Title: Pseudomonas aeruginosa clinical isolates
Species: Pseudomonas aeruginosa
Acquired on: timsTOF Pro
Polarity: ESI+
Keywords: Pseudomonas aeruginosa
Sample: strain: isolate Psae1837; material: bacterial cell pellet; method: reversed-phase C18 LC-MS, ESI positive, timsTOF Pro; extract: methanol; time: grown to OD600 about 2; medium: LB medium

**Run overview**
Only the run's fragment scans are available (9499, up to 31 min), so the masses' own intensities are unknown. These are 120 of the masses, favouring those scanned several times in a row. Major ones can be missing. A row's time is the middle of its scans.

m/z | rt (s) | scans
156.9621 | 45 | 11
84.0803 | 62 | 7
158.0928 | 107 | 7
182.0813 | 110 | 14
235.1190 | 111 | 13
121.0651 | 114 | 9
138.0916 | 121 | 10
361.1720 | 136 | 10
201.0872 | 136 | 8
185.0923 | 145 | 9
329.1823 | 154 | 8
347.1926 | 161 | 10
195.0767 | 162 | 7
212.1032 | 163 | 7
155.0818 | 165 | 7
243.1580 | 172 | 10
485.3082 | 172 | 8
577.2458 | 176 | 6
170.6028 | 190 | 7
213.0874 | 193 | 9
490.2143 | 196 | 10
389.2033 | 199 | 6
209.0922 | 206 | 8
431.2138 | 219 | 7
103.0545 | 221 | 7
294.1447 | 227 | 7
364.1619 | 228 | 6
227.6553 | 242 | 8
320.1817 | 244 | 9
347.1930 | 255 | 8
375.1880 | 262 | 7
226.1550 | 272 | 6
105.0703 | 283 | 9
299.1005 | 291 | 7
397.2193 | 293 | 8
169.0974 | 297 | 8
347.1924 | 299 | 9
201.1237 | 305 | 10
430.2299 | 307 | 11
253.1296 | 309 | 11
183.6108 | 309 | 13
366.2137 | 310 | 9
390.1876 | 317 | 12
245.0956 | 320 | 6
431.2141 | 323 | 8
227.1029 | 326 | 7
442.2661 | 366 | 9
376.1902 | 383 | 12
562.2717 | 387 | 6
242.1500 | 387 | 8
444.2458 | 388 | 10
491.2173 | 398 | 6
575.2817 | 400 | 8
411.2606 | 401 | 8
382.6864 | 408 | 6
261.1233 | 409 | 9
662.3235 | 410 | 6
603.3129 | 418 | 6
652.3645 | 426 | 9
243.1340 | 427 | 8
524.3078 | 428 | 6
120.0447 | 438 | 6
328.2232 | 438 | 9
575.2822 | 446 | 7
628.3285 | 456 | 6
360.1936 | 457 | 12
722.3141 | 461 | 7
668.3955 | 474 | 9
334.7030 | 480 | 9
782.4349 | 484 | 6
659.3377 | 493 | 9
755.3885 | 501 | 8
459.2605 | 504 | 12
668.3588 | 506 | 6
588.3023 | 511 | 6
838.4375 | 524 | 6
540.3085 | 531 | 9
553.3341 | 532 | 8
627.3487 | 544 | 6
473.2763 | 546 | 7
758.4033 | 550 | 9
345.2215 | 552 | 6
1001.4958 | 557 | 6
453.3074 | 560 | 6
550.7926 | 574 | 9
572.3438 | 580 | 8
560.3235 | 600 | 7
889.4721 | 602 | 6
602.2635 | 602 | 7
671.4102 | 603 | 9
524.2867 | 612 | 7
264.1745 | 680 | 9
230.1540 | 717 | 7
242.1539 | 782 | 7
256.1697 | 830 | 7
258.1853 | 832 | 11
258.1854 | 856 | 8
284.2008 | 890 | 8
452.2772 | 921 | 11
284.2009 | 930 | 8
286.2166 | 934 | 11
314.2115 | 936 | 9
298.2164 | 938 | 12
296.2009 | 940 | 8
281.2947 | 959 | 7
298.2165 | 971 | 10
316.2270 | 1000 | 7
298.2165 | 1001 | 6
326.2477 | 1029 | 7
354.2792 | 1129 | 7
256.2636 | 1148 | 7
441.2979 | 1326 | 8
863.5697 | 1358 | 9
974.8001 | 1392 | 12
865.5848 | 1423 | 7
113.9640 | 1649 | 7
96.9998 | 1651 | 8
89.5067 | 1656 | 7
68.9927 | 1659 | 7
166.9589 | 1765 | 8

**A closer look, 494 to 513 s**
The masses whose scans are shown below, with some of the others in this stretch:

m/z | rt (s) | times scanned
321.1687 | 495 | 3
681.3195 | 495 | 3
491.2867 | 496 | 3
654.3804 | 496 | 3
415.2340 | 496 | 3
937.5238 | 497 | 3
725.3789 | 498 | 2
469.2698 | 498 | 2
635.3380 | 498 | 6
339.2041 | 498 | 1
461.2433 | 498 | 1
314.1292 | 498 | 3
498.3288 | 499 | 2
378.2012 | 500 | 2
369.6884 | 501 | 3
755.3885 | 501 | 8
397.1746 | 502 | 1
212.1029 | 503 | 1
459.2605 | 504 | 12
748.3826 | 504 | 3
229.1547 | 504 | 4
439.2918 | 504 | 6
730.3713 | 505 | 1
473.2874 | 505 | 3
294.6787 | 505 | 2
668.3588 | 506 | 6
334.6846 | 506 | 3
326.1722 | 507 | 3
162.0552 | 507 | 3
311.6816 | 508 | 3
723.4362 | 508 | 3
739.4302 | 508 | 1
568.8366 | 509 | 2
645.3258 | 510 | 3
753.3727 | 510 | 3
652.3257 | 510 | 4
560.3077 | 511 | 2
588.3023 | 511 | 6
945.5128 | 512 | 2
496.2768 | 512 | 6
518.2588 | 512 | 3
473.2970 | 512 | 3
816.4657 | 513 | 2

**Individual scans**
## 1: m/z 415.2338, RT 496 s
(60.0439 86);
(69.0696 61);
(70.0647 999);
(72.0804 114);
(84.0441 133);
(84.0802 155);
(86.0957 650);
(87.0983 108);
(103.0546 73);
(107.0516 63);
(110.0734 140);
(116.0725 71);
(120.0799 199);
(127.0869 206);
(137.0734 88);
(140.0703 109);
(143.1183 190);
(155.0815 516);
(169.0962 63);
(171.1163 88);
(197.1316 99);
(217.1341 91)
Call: Ion C22H31N4O4+, likely [M+H]+ of C22H30N4O4; structure open. (p = 0.92). Class: Carboxylic acids and derivatives.
Peak formulas, by exact mass: 60.0439 = C2H6NO+ | 69.0696 = C5H9+ | 70.0647 = C4H8N+ | 72.0804 = C4H10N+ | 84.0441 = C4H6NO+ | 84.0802 = C5H10N+ | 86.0957 = C5H12N+ | 103.0546 = C8H7+ | 127.0869 = C6H11N2O+ | 140.0703 = C7H10NO2+ | 143.1183 = C7H15N2O+ | 155.0815 = C7H11N2O2+ | 171.1163 = C13H15+ | 217.1341 = C13H17N2O+

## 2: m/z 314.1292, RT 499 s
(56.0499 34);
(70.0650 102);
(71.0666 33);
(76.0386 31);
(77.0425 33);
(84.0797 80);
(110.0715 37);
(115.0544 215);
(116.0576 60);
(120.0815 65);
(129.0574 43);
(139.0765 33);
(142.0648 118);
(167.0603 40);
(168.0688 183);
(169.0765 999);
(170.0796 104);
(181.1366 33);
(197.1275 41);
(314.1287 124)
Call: C20H16N3O+ fits the precursor's mass; [M+H]+ of C20H15N3O. Structure not assigned.
Peak formulas, by exact mass: 70.0650 = C4H8N+ | 115.0544 = C9H7+ | 120.0815 = C8H10N+ | 142.0648 = C10H8N+ | 167.0603 = C11H7N2+ | 168.0688 = C11H8N2+• | 169.0765 = C11H9N2+ | 314.1287 = C20H16N3O+ precursor

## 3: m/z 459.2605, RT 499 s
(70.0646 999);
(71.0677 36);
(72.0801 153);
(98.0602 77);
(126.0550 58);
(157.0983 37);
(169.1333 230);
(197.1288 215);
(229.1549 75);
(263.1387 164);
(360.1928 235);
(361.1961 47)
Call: Ion C24H35N4O5+, likely [M+H]+ of C24H34N4O5; structure open. (p = 0.98). Class: Polypeptides.
Peak formulas, by exact mass: 70.0646 = C4H8N+ | 72.0801 = C4H10N+ | 98.0602 = C5H8NO+ | 126.0550 = C6H8NO2+ | 169.1333 = C9H17N2O+ | 197.1288 = C10H17N2O2+ | 229.1549 = C11H21N2O3+ | 263.1387 = C14H19N2O3+ | 360.1928 = C19H26N3O4+ (C5H9NO lost)
Possible structures for C24H34N4O5 [M+H]+ (probability): CC(C)C(N)C(=O)N1CCCC1C(=O)N1CCCC1C(=O)NC(Cc1ccccc1)C(=O)O (in silico): 0.21 | other: 0.79

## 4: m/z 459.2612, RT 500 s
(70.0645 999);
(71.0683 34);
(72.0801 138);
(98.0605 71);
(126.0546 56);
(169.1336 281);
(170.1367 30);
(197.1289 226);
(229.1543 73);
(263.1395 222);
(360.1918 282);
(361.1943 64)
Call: Ion C24H35N4O5+, likely [M+H]+ of C24H34N4O5; structure open. (p = 0.99). Class: Polypeptides.
Peak formulas, by exact mass: 70.0645 = C4H8N+ | 72.0801 = C4H10N+ | 98.0605 = C5H8NO+ | 126.0546 = C6H8NO2+ | 169.1336 = C9H17N2O+ | 197.1289 = C10H17N2O2+ | 229.1543 = C11H21N2O3+ | 263.1395 = C14H19N2O3+ | 360.1918 = C19H26N3O4+ (C5H9NO lost)
Possible structures for C24H34N4O5 [M+H]+ (probability): CC(C)C(N)C(=O)N1CCCC1C(=O)N1CCCC1C(=O)NC(Cc1ccccc1)C(=O)O (in silico): 0.22 | other: 0.78

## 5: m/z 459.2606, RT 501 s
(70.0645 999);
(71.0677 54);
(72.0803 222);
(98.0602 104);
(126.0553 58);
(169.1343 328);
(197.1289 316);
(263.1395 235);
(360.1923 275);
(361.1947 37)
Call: Ion C24H35N4O5+, likely [M+H]+ of C24H34N4O5; structure open. (p = 0.99). Class: Polypeptides.
Peak formulas, by exact mass: 70.0645 = C4H8N+ | 72.0803 = C4H10N+ | 98.0602 = C5H8NO+ | 126.0553 = C6H8NO2+ | 169.1343 = C9H17N2O+ | 197.1289 = C10H17N2O2+ | 263.1395 = C14H19N2O3+ | 360.1923 = C19H26N3O4+ (C5H9NO lost)
Possible structures for C24H34N4O5 [M+H]+ (probability): CC(C)C(N)C(=O)N1CCCC1C(=O)N1CCCC1C(=O)NC(Cc1ccccc1)C(=O)O (in silico): 0.22 | other: 0.78

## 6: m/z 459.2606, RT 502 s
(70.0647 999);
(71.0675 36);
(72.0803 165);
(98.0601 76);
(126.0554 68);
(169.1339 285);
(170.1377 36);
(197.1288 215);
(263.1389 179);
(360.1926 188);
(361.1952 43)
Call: Ion C24H35N4O5+, likely [M+H]+ of C24H34N4O5; structure open. (p = 0.99).
Peak formulas, by exact mass: 70.0647 = C4H8N+ | 72.0803 = C4H10N+ | 98.0601 = C5H8NO+ | 126.0554 = C6H8NO2+ | 169.1339 = C9H17N2O+ | 197.1288 = C10H17N2O2+ | 263.1389 = C14H19N2O3+ | 360.1926 = C19H26N3O4+ (C5H9NO lost)
Possible structures for C24H34N4O5 [M+H]+ (probability): CC(C)C(N)C(=O)N1CCCC1C(=O)N1CCCC1C(=O)NC(Cc1ccccc1)C(=O)O (in silico): 0.22 | other: 0.78

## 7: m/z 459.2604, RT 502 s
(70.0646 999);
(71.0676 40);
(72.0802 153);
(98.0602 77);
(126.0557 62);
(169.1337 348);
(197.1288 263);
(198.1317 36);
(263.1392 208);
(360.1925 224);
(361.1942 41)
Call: Ion C24H35N4O5+, likely [M+H]+ of C24H34N4O5; structure open. (p = 0.99). Class: Polypeptides.
Peak formulas, by exact mass: 70.0646 = C4H8N+ | 72.0802 = C4H10N+ | 98.0602 = C5H8NO+ | 126.0557 = C6H8NO2+ | 169.1337 = C9H17N2O+ | 197.1288 = C10H17N2O2+ | 263.1392 = C14H19N2O3+ | 360.1925 = C19H26N3O4+ (C5H9NO lost)
Possible structures for C24H34N4O5 [M+H]+ (probability): CC(C)C(N)C(=O)N1CCCC1C(=O)N1CCCC1C(=O)NC(Cc1ccccc1)C(=O)O (in silico): 0.22 | other: 0.78

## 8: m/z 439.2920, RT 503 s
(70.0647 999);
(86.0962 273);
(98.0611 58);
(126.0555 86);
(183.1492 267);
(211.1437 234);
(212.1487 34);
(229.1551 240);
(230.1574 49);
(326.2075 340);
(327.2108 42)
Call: Ion C22H39N4O5+, likely [M+H]+ of C22H38N4O5; structure open. (p = 0.99). Class: Polypeptides.
Peak formulas, by exact mass: 70.0647 = C4H8N+ | 86.0962 = C5H12N+ | 98.0611 = C5H8NO+ | 126.0555 = C6H8NO2+ | 183.1492 = C10H19N2O+ | 211.1437 = C11H19N2O2+ | 229.1551 = C11H21N2O3+ | 326.2075 = C16H28N3O4+
Possible structures for C22H38N4O5 [M+H]+ (probability): CC(C)CC(N)C(=O)N1CCCC1C(=O)N1CCCC1C(=O)NC(CC(C)C)C(=O)O: 0.04 | CCC(C)C(NC(=O)C1CCCN1C(=O)C1CCCN1C(=O)C(N)CC(C)C)C(=O)O (in silico): 0.04 | CCC(C)C(N)C(=O)N1CCCC1C(=O)N1CCCC1C(=O)NC(C(=O)O)C(C)CC (in silico): 0.03 | CCC(C)C(N)C(=O)N1CCCC1C(=O)N1CCCC1C(=O)NC(CC(C)C)C(=O)O (in silico): 0.03 | other: 0.86

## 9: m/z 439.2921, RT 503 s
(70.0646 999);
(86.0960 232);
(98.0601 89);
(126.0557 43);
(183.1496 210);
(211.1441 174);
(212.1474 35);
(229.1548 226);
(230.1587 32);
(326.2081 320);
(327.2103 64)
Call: Ion C22H39N4O5+, likely [M+H]+ of C22H38N4O5; structure open. (p = 0.99). Class: Polypeptides.
Peak formulas, by exact mass: 70.0646 = C4H8N+ | 86.0960 = C5H12N+ | 98.0601 = C5H8NO+ | 126.0557 = C6H8NO2+ | 183.1496 = C10H19N2O+ | 211.1441 = C11H19N2O2+ | 229.1548 = C11H21N2O3+ | 326.2081 = C16H28N3O4+
Possible structures for C22H38N4O5 [M+H]+ (probability): CC(C)CC(N)C(=O)N1CCCC1C(=O)N1CCCC1C(=O)NC(CC(C)C)C(=O)O: 0.04 | CCC(C)C(NC(=O)C1CCCN1C(=O)C1CCCN1C(=O)C(N)CC(C)C)C(=O)O (in silico): 0.04 | CCC(C)C(N)C(=O)N1CCCC1C(=O)N1CCCC1C(=O)NC(C(=O)O)C(C)CC (in silico): 0.03 | CCC(C)C(N)C(=O)N1CCCC1C(=O)N1CCCC1C(=O)NC(CC(C)C)C(=O)O (in silico): 0.03 | other: 0.86

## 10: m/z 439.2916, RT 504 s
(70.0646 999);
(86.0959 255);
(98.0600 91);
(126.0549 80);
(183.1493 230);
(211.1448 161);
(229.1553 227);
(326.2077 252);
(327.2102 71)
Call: Ion C22H39N4O5+, likely [M+H]+ of C22H38N4O5; structure open. (p = 1.00). Class: Polypeptides.
Peak formulas, by exact mass: 70.0646 = C4H8N+ | 86.0959 = C5H12N+ | 98.0600 = C5H8NO+ | 126.0549 = C6H8NO2+ | 183.1493 = C10H19N2O+ | 211.1448 = C11H19N2O2+ | 229.1553 = C11H21N2O3+ | 326.2077 = C16H28N3O4+
Possible structures for C22H38N4O5 [M+H]+ (probability): CC(C)CC(N)C(=O)N1CCCC1C(=O)N1CCCC1C(=O)NC(CC(C)C)C(=O)O: 0.04 | CCC(C)C(NC(=O)C1CCCN1C(=O)C1CCCN1C(=O)C(N)CC(C)C)C(=O)O (in silico): 0.04 | CCC(C)C(N)C(=O)N1CCCC1C(=O)N1CCCC1C(=O)NC(C(=O)O)C(C)CC (in silico): 0.03 | CCC(C)C(N)C(=O)N1CCCC1C(=O)N1CCCC1C(=O)NC(CC(C)C)C(=O)O (in silico): 0.03 | other: 0.86

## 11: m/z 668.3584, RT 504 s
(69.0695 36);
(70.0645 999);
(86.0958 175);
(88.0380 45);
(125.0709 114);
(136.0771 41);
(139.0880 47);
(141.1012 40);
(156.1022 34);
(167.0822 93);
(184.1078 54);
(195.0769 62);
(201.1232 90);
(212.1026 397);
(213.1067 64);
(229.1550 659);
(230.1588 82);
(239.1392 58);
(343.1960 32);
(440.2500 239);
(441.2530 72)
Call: Ion C30H50N7O10+, likely [M+H]+ of C30H49N7O10; structure open. (p = 0.96).
Peak formulas, by exact mass: 70.0645 = C4H8N+ | 86.0958 = C5H12N+ | 125.0709 = C6H9N2O+ | 167.0822 = C8H11N2O2+ | 184.1078 = C8H14N3O2+ | 195.0769 = C9H11N2O3+ | 201.1232 = C9H17N2O3+ | 212.1026 = C9H14N3O3+ | 229.1550 = C11H21N2O3+ | 239.1392 = C12H19N2O3+

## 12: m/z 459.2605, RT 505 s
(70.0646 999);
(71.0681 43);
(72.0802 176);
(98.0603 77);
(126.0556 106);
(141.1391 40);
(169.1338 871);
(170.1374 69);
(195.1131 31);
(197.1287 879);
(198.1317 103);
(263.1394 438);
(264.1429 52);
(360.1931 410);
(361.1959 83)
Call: Ion C24H35N4O5+, likely [M+H]+ of C24H34N4O5; structure open. (p = 1.00). Class: Polypeptides.
Peak formulas, by exact mass: 70.0646 = C4H8N+ | 72.0802 = C4H10N+ | 98.0603 = C5H8NO+ | 126.0556 = C6H8NO2+ | 141.1391 = C8H17N2+ | 169.1338 = C9H17N2O+ | 197.1287 = C10H17N2O2+ | 263.1394 = C14H19N2O3+ | 360.1931 = C19H26N3O4+ (C5H9NO lost)
Possible structures for C24H34N4O5 [M+H]+ (probability): CC(C)C(N)C(=O)N1CCCC1C(=O)N1CCCC1C(=O)NC(Cc1ccccc1)C(=O)O (in silico): 0.22 | other: 0.78

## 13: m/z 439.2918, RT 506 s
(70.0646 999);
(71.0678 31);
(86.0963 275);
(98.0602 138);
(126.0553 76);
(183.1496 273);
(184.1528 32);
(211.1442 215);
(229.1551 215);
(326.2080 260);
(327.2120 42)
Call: Ion C22H39N4O5+, likely [M+H]+ of C22H38N4O5; structure open. (p = 1.00).
Peak formulas, by exact mass: 70.0646 = C4H8N+ | 86.0963 = C5H12N+ | 98.0602 = C5H8NO+ | 126.0553 = C6H8NO2+ | 183.1496 = C10H19N2O+ | 211.1442 = C11H19N2O2+ | 229.1551 = C11H21N2O3+ | 326.2080 = C16H28N3O4+
Possible structures for C22H38N4O5 [M+H]+ (probability): CC(C)CC(N)C(=O)N1CCCC1C(=O)N1CCCC1C(=O)NC(CC(C)C)C(=O)O: 0.04 | CCC(C)C(NC(=O)C1CCCN1C(=O)C1CCCN1C(=O)C(N)CC(C)C)C(=O)O (in silico): 0.04 | CCC(C)C(N)C(=O)N1CCCC1C(=O)N1CCCC1C(=O)NC(C(=O)O)C(C)CC (in silico): 0.03 | CCC(C)C(N)C(=O)N1CCCC1C(=O)N1CCCC1C(=O)NC(CC(C)C)C(=O)O (in silico): 0.03 | other: 0.86

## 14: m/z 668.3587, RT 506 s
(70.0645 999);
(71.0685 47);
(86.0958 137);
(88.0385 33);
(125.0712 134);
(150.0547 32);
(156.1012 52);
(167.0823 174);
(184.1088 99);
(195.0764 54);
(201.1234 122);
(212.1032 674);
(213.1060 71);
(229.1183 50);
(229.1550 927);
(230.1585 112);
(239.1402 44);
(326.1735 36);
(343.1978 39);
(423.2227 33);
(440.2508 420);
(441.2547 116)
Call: Ion C30H50N7O10+, likely [M+H]+ of C30H49N7O10; structure open. (p = 0.98).
Peak formulas, by exact mass: 70.0645 = C4H8N+ | 86.0958 = C5H12N+ | 125.0712 = C6H9N2O+ | 167.0823 = C8H11N2O2+ | 184.1088 = C8H14N3O2+ | 195.0764 = C9H11N2O3+ | 201.1234 = C9H17N2O3+ | 212.1032 = C9H14N3O3+ | 229.1183 = C10H17N2O4+ | 229.1550 = C11H21N2O3+ | 239.1402 = C12H19N2O3+

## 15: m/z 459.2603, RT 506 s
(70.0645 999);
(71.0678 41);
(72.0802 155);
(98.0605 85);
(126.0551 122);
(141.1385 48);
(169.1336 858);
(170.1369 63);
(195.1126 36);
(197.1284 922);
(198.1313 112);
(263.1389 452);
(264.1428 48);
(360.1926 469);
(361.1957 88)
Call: Ion C24H35N4O5+, likely [M+H]+ of C24H34N4O5; structure open. (p = 1.00). Class: Polypeptides.
Peak formulas, by exact mass: 70.0645 = C4H8N+ | 72.0802 = C4H10N+ | 98.0605 = C5H8NO+ | 126.0551 = C6H8NO2+ | 141.1385 = C8H17N2+ | 169.1336 = C9H17N2O+ | 197.1284 = C10H17N2O2+ | 263.1389 = C14H19N2O3+ | 360.1926 = C19H26N3O4+ (C5H9NO lost)
Possible structures for C24H34N4O5 [M+H]+ (probability): CC(C)C(N)C(=O)N1CCCC1C(=O)N1CCCC1C(=O)NC(Cc1ccccc1)C(=O)O (in silico): 0.22 | other: 0.78

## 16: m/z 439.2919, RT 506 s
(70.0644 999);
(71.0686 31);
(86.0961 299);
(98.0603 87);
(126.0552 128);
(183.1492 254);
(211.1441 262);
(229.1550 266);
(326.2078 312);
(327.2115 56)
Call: Ion C22H39N4O5+, likely [M+H]+ of C22H38N4O5; structure open. (p = 1.00). Class: Polypeptides.
Peak formulas, by exact mass: 70.0644 = C4H8N+ | 86.0961 = C5H12N+ | 98.0603 = C5H8NO+ | 126.0552 = C6H8NO2+ | 183.1492 = C10H19N2O+ | 211.1441 = C11H19N2O2+ | 229.1550 = C11H21N2O3+ | 326.2078 = C16H28N3O4+
Possible structures for C22H38N4O5 [M+H]+ (probability): CC(C)CC(N)C(=O)N1CCCC1C(=O)N1CCCC1C(=O)NC(CC(C)C)C(=O)O: 0.04 | CCC(C)C(NC(=O)C1CCCN1C(=O)C1CCCN1C(=O)C(N)CC(C)C)C(=O)O (in silico): 0.04 | CCC(C)C(N)C(=O)N1CCCC1C(=O)N1CCCC1C(=O)NC(C(=O)O)C(C)CC (in silico): 0.03 | CCC(C)C(N)C(=O)N1CCCC1C(=O)N1CCCC1C(=O)NC(CC(C)C)C(=O)O (in silico): 0.03 | other: 0.86

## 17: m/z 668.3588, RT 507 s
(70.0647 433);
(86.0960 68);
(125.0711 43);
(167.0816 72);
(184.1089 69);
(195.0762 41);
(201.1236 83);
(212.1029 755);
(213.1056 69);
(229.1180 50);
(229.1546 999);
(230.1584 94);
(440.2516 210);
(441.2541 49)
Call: Ion C30H50N7O10+, likely [M+H]+ of C30H49N7O10; structure open. (p = 0.99).
Peak formulas, by exact mass: 70.0647 = C4H8N+ | 86.0960 = C5H12N+ | 125.0711 = C6H9N2O+ | 167.0816 = C8H11N2O2+ | 184.1089 = C8H14N3O2+ | 195.0762 = C9H11N2O3+ | 201.1236 = C9H17N2O3+ | 212.1029 = C9H14N3O3+ | 229.1180 = C10H17N2O4+ | 229.1546 = C11H21N2O3+

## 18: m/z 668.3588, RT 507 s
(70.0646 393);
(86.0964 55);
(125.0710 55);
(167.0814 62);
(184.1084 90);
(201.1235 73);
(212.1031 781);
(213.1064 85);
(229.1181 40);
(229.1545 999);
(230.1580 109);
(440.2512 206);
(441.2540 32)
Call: Ion C30H50N7O10+, likely [M+H]+ of C30H49N7O10; structure open. (p = 0.99).
Peak formulas, by exact mass: 70.0646 = C4H8N+ | 86.0964 = C5H12N+ | 125.0710 = C6H9N2O+ | 167.0814 = C8H11N2O2+ | 184.1084 = C8H14N3O2+ | 201.1235 = C9H17N2O3+ | 212.1031 = C9H14N3O3+ | 229.1545 = C11H21N2O3+

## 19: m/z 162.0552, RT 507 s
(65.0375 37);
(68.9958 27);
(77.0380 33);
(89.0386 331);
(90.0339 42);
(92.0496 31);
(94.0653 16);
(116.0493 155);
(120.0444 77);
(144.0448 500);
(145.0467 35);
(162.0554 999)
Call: Ion C9H8NO2+, likely [M+H]+ of C9H7NO2; structure open. (p = 0.97).
Peak formulas, by exact mass: 77.0380 = C6H5+ (C3H3NO2 lost) | 89.0386 = C7H5+ (C2H3NO2 lost) | 90.0339 = C6H4N+ (C3H4O2 lost) | 92.0496 = C6H6N+ (C3H2O2 lost) | 116.0493 = C8H6N+ (CH2O2 lost) | 120.0444 = C7H6NO+ (C2H2O lost) | 144.0448 = C9H6NO+ (H2O lost) | 162.0554 = C9H8NO2+ precursor

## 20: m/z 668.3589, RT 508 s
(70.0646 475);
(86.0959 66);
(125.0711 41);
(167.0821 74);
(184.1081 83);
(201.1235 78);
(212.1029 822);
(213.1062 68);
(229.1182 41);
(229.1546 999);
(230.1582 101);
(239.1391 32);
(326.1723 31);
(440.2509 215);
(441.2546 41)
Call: Ion C30H50N7O10+, likely [M+H]+ of C30H49N7O10; structure open. (p = 0.99).
Peak formulas, by exact mass: 70.0646 = C4H8N+ | 86.0959 = C5H12N+ | 125.0711 = C6H9N2O+ | 167.0821 = C8H11N2O2+ | 184.1081 = C8H14N3O2+ | 201.1235 = C9H17N2O3+ | 212.1029 = C9H14N3O3+ | 229.1182 = C10H17N2O4+ | 229.1546 = C11H21N2O3+

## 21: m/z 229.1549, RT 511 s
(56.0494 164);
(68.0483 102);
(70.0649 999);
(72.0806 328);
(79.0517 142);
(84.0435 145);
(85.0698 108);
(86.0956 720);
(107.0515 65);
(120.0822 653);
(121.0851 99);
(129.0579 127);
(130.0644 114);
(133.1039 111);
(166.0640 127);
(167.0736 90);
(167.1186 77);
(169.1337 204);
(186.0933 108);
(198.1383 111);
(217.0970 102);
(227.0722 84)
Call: Ion formula C11H21N2O3+; adduct and structure open. (p = 0.93). Class: Carboxylic acids and derivatives. Possibly formed in the source.
Peak formulas, by exact mass: 56.0494 = C3H6N+ | 70.0649 = C4H8N+ | 72.0806 = C4H10N+ | 84.0435 = C4H6NO+ | 86.0956 = C5H12N+ | 129.0579 = C9H7N+• | 130.0644 = C9H8N+ | 167.1186 = C9H15N2O+ (C2H6O2 lost) | 169.1337 = C9H17N2O+ (C2H4O2 lost)

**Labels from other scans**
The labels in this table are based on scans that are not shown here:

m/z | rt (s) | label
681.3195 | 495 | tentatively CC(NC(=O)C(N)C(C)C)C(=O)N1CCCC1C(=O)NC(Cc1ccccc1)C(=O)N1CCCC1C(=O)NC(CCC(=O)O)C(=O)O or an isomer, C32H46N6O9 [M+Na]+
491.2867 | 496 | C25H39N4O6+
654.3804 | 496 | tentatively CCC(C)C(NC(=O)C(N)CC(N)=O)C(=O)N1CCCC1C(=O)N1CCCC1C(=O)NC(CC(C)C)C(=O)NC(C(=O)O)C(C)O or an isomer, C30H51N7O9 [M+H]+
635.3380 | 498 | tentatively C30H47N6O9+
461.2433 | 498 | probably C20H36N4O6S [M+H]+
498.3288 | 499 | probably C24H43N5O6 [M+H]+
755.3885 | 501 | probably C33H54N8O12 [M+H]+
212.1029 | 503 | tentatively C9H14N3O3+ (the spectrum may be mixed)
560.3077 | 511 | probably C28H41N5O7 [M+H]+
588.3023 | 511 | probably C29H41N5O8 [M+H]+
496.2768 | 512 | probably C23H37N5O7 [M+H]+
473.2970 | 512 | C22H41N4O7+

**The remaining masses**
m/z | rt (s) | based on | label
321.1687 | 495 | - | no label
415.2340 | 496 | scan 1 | probably C22H30N4O4 [M+H]+
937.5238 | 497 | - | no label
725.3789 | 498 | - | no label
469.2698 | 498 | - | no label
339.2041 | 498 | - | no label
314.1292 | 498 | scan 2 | probably C20H15N3O [M+H]+
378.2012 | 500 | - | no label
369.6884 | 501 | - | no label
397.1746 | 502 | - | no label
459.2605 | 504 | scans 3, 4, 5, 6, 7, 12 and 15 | probably C24H34N4O5 [M+H]+
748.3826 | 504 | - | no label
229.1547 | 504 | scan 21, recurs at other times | C11H21N2O3+ (perhaps background, or a peak's tail)
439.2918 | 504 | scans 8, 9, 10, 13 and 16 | probably C22H38N4O5 [M+H]+
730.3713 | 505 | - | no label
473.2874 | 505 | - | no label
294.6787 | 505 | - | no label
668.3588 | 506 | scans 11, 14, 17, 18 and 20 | probably C30H49N7O10 [M+H]+
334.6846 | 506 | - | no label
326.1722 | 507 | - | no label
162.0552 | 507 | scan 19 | probably C9H7NO2 [M+H]+
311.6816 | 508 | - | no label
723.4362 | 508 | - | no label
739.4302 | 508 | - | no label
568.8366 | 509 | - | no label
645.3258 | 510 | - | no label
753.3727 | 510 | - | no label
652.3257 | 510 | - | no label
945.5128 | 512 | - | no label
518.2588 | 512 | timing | probably [M+Na]+ of the molecule that gives 496.2768 (C23H37N5O7)
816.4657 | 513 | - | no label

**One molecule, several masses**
- At 512 s, 2 masses probably come from one molecule, C23H37N5O7: 496.2768 [M+H]+ and 518.2588 [M+Na]+.